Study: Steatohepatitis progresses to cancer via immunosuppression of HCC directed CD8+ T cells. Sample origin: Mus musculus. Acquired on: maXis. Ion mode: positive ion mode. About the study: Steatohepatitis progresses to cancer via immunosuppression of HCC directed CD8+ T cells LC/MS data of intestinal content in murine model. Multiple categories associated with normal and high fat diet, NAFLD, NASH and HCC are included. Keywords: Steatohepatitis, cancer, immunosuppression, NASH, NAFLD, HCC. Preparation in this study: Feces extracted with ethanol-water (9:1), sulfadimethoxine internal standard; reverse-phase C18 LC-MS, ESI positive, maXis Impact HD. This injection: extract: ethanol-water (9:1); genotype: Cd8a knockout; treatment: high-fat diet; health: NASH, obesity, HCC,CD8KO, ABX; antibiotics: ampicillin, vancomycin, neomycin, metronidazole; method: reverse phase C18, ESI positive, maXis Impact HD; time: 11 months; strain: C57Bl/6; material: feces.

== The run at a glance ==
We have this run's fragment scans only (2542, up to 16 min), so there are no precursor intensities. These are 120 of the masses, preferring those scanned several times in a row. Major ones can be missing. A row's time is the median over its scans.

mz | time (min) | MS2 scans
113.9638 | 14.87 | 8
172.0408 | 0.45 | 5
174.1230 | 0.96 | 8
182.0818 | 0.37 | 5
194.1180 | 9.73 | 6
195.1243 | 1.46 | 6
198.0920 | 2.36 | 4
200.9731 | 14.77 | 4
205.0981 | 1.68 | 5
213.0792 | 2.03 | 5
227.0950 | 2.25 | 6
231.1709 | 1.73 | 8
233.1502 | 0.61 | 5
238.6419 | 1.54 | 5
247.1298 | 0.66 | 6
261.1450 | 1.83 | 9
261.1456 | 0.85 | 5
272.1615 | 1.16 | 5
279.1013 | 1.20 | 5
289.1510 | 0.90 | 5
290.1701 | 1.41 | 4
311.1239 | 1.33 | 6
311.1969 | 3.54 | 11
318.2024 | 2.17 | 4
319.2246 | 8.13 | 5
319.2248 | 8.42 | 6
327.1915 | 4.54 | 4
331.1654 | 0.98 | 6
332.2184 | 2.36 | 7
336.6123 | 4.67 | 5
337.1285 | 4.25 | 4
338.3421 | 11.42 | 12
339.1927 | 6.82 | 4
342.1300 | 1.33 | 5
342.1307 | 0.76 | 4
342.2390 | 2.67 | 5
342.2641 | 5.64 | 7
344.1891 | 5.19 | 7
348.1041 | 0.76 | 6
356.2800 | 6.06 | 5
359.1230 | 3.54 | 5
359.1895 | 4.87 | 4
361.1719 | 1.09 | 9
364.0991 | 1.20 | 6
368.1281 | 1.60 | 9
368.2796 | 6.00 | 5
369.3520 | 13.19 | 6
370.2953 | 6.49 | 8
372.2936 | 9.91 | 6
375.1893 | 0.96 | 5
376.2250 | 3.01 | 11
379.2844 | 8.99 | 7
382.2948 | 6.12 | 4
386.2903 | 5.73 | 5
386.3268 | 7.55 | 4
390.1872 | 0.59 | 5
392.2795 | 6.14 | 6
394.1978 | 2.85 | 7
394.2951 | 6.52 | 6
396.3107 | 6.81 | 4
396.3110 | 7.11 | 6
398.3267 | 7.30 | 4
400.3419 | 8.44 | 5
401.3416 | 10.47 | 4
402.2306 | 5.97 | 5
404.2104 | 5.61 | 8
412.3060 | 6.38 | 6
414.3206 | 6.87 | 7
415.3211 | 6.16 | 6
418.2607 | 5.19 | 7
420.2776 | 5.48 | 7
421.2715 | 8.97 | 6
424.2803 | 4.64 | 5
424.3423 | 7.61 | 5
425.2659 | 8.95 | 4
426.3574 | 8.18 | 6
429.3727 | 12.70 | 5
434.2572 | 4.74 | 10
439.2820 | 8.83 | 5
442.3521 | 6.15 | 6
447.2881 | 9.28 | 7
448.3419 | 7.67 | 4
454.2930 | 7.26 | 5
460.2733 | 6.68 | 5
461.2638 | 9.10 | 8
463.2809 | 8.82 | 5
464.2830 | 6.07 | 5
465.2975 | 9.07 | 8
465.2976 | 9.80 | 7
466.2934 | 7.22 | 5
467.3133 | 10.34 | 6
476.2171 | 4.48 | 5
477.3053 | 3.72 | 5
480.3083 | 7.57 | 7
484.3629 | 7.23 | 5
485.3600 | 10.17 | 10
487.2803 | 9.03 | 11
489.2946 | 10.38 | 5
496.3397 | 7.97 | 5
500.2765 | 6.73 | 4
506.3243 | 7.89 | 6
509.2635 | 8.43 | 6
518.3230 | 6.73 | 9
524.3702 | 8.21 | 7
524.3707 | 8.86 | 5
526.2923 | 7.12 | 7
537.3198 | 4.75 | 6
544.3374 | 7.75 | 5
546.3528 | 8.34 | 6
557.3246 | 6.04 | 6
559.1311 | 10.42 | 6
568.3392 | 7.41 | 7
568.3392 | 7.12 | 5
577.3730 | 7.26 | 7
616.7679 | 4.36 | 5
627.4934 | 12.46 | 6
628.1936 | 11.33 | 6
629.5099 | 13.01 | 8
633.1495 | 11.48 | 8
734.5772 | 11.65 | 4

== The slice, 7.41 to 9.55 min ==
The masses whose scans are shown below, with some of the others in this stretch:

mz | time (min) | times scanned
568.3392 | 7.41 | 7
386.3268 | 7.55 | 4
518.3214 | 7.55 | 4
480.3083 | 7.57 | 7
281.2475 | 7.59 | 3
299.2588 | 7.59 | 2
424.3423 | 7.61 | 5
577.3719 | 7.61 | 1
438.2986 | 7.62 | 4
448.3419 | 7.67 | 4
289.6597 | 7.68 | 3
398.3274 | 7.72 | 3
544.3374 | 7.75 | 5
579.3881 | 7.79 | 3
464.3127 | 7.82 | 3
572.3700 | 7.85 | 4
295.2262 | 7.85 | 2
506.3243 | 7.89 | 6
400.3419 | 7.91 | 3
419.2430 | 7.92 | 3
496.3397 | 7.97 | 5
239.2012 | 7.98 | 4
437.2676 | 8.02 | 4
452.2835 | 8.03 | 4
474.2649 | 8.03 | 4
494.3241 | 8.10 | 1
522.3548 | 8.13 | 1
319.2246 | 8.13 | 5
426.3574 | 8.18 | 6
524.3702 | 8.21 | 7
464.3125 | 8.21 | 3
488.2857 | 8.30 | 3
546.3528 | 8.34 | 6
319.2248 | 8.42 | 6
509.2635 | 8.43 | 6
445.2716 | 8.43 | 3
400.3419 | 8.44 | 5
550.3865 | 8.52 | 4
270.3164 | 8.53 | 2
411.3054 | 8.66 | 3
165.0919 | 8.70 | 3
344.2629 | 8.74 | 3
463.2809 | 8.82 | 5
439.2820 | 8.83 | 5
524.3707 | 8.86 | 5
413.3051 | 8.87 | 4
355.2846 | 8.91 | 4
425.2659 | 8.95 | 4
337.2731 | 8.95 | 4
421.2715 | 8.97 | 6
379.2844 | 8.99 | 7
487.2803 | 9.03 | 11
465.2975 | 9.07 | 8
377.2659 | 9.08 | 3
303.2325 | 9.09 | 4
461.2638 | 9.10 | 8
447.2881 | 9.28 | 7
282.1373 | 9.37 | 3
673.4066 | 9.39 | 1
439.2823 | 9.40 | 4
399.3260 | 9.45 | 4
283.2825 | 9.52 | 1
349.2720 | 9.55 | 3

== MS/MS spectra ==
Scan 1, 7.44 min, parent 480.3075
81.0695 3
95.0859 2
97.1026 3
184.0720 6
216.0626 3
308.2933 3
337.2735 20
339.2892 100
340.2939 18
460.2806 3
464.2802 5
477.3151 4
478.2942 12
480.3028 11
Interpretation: Composition C23H47NO7P+; not identified further. Likely class: Glycerophospholipids.
Peak formulas, by exact mass:
  184.0720 C5H15NO4P+
  337.2735 C21H37O3+
  339.2892 C21H39O3+
  464.2802 C22H43NO7P+ (CH4 lost)
  480.3028 precursor

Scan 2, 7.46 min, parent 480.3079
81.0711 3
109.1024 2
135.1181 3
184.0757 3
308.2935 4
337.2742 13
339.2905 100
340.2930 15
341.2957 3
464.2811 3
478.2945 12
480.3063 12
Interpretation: Lipid: LPE 18:1 (C23H46NO7P, [M+H]+). The chain is known only by its carbons and double bonds.
Peak formulas, by exact mass:
  337.2742 C21H37O3+
  339.2905 C21H39O3+
  480.3063 precursor

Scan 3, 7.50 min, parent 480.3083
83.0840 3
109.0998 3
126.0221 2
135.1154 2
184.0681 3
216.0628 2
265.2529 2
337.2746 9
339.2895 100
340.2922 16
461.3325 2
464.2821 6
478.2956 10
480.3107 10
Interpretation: Lipid: LPE 18:1 (C23H46NO7P, [M+H]+).
Peak formulas, by exact mass:
  337.2746 C21H37O3+
  339.2895 C21H39O3+
  480.3107 precursor

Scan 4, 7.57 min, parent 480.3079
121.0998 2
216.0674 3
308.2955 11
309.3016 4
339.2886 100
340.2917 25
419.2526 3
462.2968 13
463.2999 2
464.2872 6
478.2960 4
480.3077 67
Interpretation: [M+H]+ of LPE 18:1, C23H46NO7P (rule-based lipid annotation). Double-bond position and branching are not determined.
Peak formulas, by exact mass:
  308.2955 C20H38NO+
  339.2886 C21H39O3+
  462.2968 C23H45NO6P+ (H2O lost)
  480.3077 precursor

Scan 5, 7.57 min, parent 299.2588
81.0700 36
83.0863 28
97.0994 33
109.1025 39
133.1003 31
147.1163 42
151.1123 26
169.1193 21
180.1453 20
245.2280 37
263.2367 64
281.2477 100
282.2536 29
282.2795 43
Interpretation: Composition C18H35O3+; not identified further.
Peak formulas, by exact mass:
  81.0700 C6H9+
  83.0863 C6H11+
  97.0994 C7H13+
  109.1025 C8H13+
  133.1003 C10H13+
  147.1163 C11H15+
  151.1123 C10H15O+
  245.2280 C18H29+ (3 H2O lost)
  263.2367 C18H31O+ (2 H2O lost)
  281.2477 C18H33O2+ (H2O lost)
Chance of each structure for C18H34O3 [M+H]+:
  FA 18:1+1O, CCCCCCCCC1OC1CCCCCCCC(=O)O: 0.44
  9-(5-pentyloxolan-2-yl)nonanoic acid, CCCCCC1CCC(CCCCCCCCC(=O)O)O1: 0.04
  something else: 0.52

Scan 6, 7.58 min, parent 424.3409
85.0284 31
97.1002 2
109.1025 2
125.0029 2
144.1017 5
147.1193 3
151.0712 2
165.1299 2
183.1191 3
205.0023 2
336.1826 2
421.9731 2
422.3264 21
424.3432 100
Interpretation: Composition C25H46NO4+; not identified further. Likely class: Fatty Acyls.
Peak formulas, by exact mass:
  85.0284 C4H5O2+
  97.1002 C7H13+
  109.1025 C8H13+
  144.1017 C7H14NO2+
  424.3432 precursor

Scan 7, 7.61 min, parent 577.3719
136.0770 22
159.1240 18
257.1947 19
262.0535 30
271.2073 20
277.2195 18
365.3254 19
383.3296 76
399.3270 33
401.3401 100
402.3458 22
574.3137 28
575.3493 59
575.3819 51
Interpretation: Ion formula probably C33H53O8+.

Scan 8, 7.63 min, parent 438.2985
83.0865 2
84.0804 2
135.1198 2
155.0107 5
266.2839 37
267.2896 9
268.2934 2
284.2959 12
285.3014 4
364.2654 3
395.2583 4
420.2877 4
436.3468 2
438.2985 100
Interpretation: Likely formula C21H44NO6P ([M+H]+, ion C21H45NO6P+). Likely class: Glycerophospholipids.
Peak formulas, by exact mass:
  83.0865 C6H11+
  84.0804 C5H10N+
  155.0107 C3H8O5P+
  266.2839 C18H36N+
  284.2959 C18H38NO+
  395.2583 C19H40O6P+ (C2H5N lost)
  420.2877 C21H43NO5P+ (H2O lost)
  438.2985 precursor

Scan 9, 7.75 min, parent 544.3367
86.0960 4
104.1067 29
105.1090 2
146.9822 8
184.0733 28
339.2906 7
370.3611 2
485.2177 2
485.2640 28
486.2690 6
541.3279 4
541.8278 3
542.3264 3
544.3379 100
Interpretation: Composition C26H52NNaO7P+; not identified further. Likely class: Glycerophospholipids.
Peak formulas, by exact mass:
  86.0960 C5H12N+
  104.1067 C5H14NO+
  146.9822 C2H5NaO4P+
  339.2906 C21H39O3+
  485.2640 C23H43NaO7P+ (C3H9N lost)
  544.3379 precursor

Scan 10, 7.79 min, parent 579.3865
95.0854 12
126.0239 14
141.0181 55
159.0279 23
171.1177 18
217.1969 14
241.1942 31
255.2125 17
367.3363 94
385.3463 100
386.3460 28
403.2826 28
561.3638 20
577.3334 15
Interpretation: Ion formula probably C33H55O8+.
Peak formulas, by exact mass:
  95.0854 C7H11+
  141.0181 C6H5O4+
  159.0279 C6H7O5+
  171.1177 C13H15+
  217.1969 C16H25+
  241.1942 C18H25+
  255.2125 C19H27+
  367.3363 C27H43+
  385.3463 C27H45O+
  403.2826 C25H39O4+

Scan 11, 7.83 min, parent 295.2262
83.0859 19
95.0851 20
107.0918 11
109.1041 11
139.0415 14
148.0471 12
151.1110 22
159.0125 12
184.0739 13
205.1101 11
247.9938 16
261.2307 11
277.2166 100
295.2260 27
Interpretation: Composition C18H31O3+; not identified further.
Peak formulas, by exact mass:
  83.0859 C6H11+
  95.0851 C7H11+
  151.1110 C10H15O+
  277.2166 C18H29O2+ (H2O lost)
  295.2260 precursor

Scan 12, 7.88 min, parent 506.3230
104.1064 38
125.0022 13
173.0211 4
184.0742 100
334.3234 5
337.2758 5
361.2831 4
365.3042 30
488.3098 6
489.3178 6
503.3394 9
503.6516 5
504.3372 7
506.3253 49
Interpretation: Composition C25H49NO7P+; not identified further. Likely class: Glycerophospholipids.
Peak formulas, by exact mass:
  104.1064 C5H14NO+
  173.0211 C3H10O6P+
  365.3042 C23H41O3+
  488.3098 C25H47NO6P+ (H2O lost)
  506.3253 precursor

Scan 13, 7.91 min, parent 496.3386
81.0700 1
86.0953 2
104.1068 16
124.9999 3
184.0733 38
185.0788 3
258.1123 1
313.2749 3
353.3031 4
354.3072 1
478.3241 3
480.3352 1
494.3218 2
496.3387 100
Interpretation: Lipid: LPC 16:0 (C24H50NO7P, [M+H]+).
Peak formulas, by exact mass:
  86.0953 C5H12N+
  104.1068 C5H14NO+
  124.9999 C2H6O4P+
  184.0733 C5H15NO4P+
  313.2749 C19H37O3+
  353.3031 C22H41O3+
  478.3241 C24H49NO6P+ (H2O lost)
  496.3387 precursor

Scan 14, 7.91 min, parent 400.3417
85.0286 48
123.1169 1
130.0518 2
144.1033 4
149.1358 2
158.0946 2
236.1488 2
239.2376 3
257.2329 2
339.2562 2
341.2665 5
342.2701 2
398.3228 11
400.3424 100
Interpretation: Fragments are those of a acylcarnitine. Mass fits CAR 16:0, C23H45NO4, as [M+H]+.
Peak formulas, by exact mass:
  85.0286 C4H5O2+
  144.1033 C7H14NO2+
  239.2376 C16H31O+
  341.2665 C20H37O4+ (C3H9N lost)
  400.3424 precursor

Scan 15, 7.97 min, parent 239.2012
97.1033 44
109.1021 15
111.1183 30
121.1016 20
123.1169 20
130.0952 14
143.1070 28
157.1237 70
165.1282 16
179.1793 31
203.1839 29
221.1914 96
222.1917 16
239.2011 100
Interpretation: Likely formula C15H26O2 ([M+H]+, ion C15H27O2+).
Peak formulas, by exact mass:
  109.1021 C8H13+
  111.1183 C8H15+
  121.1016 C9H13+
  123.1169 C9H15+
  143.1070 C8H15O2+ (C7H12 lost)
  157.1237 C9H17O2+ (C6H10 lost)
  165.1282 C11H17O+ (C4H10O lost)
  179.1793 C13H23+ (C2H4O2 lost)
  221.1914 C15H25O+ (H2O lost)
  239.2011 precursor

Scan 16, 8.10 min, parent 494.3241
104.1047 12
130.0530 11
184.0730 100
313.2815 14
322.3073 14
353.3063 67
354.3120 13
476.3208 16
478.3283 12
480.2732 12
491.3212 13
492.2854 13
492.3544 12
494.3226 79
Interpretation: Ion formula probably C24H49NO7P+. Likely class: Glycerophospholipids.
Peak formulas, by exact mass:
  184.0730 C5H15NO4P+
  322.3073 C21H40NO+
  353.3063 C22H41O3+
  494.3226 precursor

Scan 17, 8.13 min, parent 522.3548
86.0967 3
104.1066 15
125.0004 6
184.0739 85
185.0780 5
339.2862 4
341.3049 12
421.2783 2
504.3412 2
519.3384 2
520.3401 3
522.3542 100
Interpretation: Fragments are those of a lysophosphatidylcholine. Mass fits LPC 18:1, C26H52NO7P, as [M+H]+. The chain is known only by its carbons and double bonds.
Peak formulas, by exact mass:
  104.1066 C5H14NO+
  125.0004 C2H6O4P+
  339.2862 C21H39O3+
  341.3049 C21H41O3+
  522.3542 precursor

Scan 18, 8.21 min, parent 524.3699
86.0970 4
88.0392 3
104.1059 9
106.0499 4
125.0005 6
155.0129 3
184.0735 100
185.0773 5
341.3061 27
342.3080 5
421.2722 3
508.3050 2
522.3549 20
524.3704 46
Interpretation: lysophosphatidylcholine; LPC 18:0; C26H54NO7P; [M+H]+.
Peak formulas, by exact mass:
  104.1059 C5H14NO+
  106.0499 C3H8NO3+
  125.0005 C2H6O4P+
  184.0735 C5H15NO4P+
  341.3061 C21H41O3+
  524.3704 precursor

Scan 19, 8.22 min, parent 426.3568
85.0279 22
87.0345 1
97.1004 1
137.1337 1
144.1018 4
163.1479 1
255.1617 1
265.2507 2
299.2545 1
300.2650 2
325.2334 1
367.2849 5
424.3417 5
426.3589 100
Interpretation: [M+H]+ of CAR 18:1, C25H47NO4 (rule-based lipid annotation). The chain is known only by its carbons and double bonds.
Peak formulas, by exact mass:
  85.0279 C4H5O2+
  97.1004 C7H13+
  137.1337 C10H17+
  144.1018 C7H14NO2+
  163.1479 C12H19+
  265.2507 C18H33O+
  299.2545 C18H35O3+
  367.2849 C22H39O4+ (C3H9N lost)
  426.3589 precursor

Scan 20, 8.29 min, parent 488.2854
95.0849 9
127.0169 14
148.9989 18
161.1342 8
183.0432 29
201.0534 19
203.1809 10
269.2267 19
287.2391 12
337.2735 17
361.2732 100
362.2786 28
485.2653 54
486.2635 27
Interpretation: Ion formula probably C26H44NNaO4P+. Possibly formed in the source.

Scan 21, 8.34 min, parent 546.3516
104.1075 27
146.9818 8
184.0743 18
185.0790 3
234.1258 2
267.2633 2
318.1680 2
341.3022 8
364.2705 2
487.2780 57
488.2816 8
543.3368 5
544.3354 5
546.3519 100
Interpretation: Lipid LPC 18:0 (C26H54NO7P, [M+Na]+); chains and positions are not fixed.
Peak formulas, by exact mass:
  104.1075 C5H14NO+
  146.9818 C2H5NaO4P+
  341.3022 C21H41O3+
  487.2780 C23H45NaO7P+ (C3H9N lost)
  546.3519 precursor

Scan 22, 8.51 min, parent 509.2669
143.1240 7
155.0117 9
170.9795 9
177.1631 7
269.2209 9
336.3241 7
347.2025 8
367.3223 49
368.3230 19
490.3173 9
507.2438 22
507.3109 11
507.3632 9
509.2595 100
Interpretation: No annotation.

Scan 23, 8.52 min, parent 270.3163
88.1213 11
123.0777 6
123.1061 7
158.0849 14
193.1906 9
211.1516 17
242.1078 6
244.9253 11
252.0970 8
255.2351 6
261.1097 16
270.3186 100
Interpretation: Ion formula probably C18H40N+. This scan alone may not settle the call.

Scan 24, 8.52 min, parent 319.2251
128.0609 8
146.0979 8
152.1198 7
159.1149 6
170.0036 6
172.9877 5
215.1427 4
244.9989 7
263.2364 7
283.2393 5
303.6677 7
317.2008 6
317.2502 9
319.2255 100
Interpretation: Ion formula probably C20H31O3+. This scan alone may not settle the call.

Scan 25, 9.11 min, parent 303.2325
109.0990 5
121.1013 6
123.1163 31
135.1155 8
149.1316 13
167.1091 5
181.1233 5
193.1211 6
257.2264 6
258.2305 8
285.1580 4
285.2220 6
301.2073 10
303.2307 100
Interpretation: Composition C20H31O2+; not identified further.
Peak formulas, by exact mass:
  121.1013 C9H13+
  123.1163 C9H15+
  135.1155 C10H15+
  149.1316 C11H17+
  181.1233 C11H17O2+
  193.1211 C12H17O2+
  257.2264 C19H29+ (CH2O2 lost)
  285.2220 C20H29O+ (H2O lost)
  303.2307 precursor
Chance of each structure for C20H30O2 [M+H]+:
  C=CC1(C)C=C2CCC3C(C)(C(=O)O)CCCC3(C)C2CC1: 0.25
  (5xi,9xi,13alpha)-Pimara-7,15-dien-18-oic acid, C=CC1(C)CCC2C(=CCC3C(C)(C(=O)O)CCCC23C)C1: 0.05
  something else: 0.70

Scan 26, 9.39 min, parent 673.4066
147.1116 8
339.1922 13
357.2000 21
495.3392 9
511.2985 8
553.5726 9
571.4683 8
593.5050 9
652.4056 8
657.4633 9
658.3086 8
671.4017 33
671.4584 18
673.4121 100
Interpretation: By mass alone: 147.1116 C6H15N2O2+.

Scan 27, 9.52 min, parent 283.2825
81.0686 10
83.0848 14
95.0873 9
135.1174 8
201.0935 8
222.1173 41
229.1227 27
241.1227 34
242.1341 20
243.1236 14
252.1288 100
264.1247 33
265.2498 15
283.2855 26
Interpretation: By mass alone: 83.0848 C6H11+.

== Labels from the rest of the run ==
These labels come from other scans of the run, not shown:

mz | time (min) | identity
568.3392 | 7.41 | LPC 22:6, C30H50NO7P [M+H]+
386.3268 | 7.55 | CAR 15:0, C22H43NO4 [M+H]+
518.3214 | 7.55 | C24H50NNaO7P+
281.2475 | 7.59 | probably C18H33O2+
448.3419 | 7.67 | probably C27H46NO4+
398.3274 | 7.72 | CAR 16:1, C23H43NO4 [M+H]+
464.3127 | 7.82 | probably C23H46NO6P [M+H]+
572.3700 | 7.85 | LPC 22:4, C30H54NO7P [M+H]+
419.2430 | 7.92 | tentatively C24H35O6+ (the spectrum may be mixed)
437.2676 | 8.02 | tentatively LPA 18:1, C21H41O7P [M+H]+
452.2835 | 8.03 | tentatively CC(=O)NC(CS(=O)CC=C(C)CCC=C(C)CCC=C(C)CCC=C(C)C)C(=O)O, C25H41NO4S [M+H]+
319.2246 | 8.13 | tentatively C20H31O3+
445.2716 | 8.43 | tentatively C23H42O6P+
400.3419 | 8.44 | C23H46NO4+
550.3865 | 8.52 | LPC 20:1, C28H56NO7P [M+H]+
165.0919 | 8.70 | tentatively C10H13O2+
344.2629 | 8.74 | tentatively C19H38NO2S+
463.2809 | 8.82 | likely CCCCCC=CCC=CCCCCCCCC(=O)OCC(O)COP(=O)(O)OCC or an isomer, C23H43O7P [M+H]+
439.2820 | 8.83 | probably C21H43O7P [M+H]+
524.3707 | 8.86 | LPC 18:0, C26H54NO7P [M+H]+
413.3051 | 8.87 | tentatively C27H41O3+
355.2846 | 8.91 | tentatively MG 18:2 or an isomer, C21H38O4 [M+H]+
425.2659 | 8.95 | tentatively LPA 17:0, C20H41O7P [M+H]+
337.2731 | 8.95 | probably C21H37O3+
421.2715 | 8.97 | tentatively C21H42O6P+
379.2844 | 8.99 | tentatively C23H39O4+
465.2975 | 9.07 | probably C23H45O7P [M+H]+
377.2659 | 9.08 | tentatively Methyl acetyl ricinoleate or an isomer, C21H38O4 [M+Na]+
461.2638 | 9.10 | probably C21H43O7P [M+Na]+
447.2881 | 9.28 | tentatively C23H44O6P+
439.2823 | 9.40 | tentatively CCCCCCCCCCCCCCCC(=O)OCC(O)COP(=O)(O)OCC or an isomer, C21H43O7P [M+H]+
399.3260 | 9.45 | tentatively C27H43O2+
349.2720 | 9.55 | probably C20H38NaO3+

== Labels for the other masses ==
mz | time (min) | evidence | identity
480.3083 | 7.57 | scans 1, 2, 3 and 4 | LPE 18:1, C23H46NO7P [M+H]+
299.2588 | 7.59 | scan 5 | C18H35O3+
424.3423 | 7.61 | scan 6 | C25H46NO4+
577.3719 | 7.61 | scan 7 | tentatively C33H53O8+
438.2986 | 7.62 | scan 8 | probably C21H44NO6P [M+H]+
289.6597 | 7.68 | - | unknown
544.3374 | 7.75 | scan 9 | C26H52NNaO7P+
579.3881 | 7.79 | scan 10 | tentatively C33H55O8+
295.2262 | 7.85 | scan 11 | C18H31O3+
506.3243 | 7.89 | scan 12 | C25H49NO7P+
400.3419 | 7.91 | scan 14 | CAR 16:0, C23H45NO4 [M+H]+
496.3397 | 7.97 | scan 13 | LPC 16:0, C24H50NO7P [M+H]+
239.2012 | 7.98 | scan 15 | probably C15H26O2 [M+H]+
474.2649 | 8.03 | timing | probably [M+Na]+ of the molecule that gives 452.2835 (C25H41NO4S)
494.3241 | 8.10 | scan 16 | tentatively C24H49NO7P+
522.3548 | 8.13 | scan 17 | LPC 18:1, C26H52NO7P [M+H]+
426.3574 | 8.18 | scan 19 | CAR 18:1, C25H47NO4 [M+H]+
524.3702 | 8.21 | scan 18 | LPC 18:0, C26H54NO7P [M+H]+
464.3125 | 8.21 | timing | probably [M+K]+ of the molecule that gives 426.3574 (CAR 18:1)
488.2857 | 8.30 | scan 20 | tentatively C26H44NNaO4P+
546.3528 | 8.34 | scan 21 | LPC 18:0, C26H54NO7P [M+Na]+
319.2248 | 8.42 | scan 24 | tentatively C20H31O3+
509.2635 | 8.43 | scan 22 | unknown
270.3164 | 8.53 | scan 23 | tentatively C18H40N+
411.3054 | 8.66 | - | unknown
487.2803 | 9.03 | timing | probably [M+Na]+ of the molecule that gives 465.2975 (C23H45O7P)
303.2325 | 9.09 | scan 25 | C20H31O2+
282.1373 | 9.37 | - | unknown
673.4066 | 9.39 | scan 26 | unknown
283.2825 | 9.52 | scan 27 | unknown

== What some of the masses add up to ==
- At 8.03 min, 2 masses probably come from one molecule, tentatively CC(=O)NC(CS(=O)CC=C(C)CCC=C(C)CCC=C(C)CCC=C(C)C)C(=O)O (C25H41NO4S): 452.2835 [M+H]+ and 474.2649 [M+Na]+.
- At 8.18 min, 2 masses probably come from one molecule, CAR 18:1 (C25H47NO4): 426.3574 [M+H]+ and 464.3125 [M+K]+.
- At 9.07 min, 2 masses probably come from one molecule, C23H45O7P: 465.2975 [M+H]+ and 487.2803 [M+Na]+.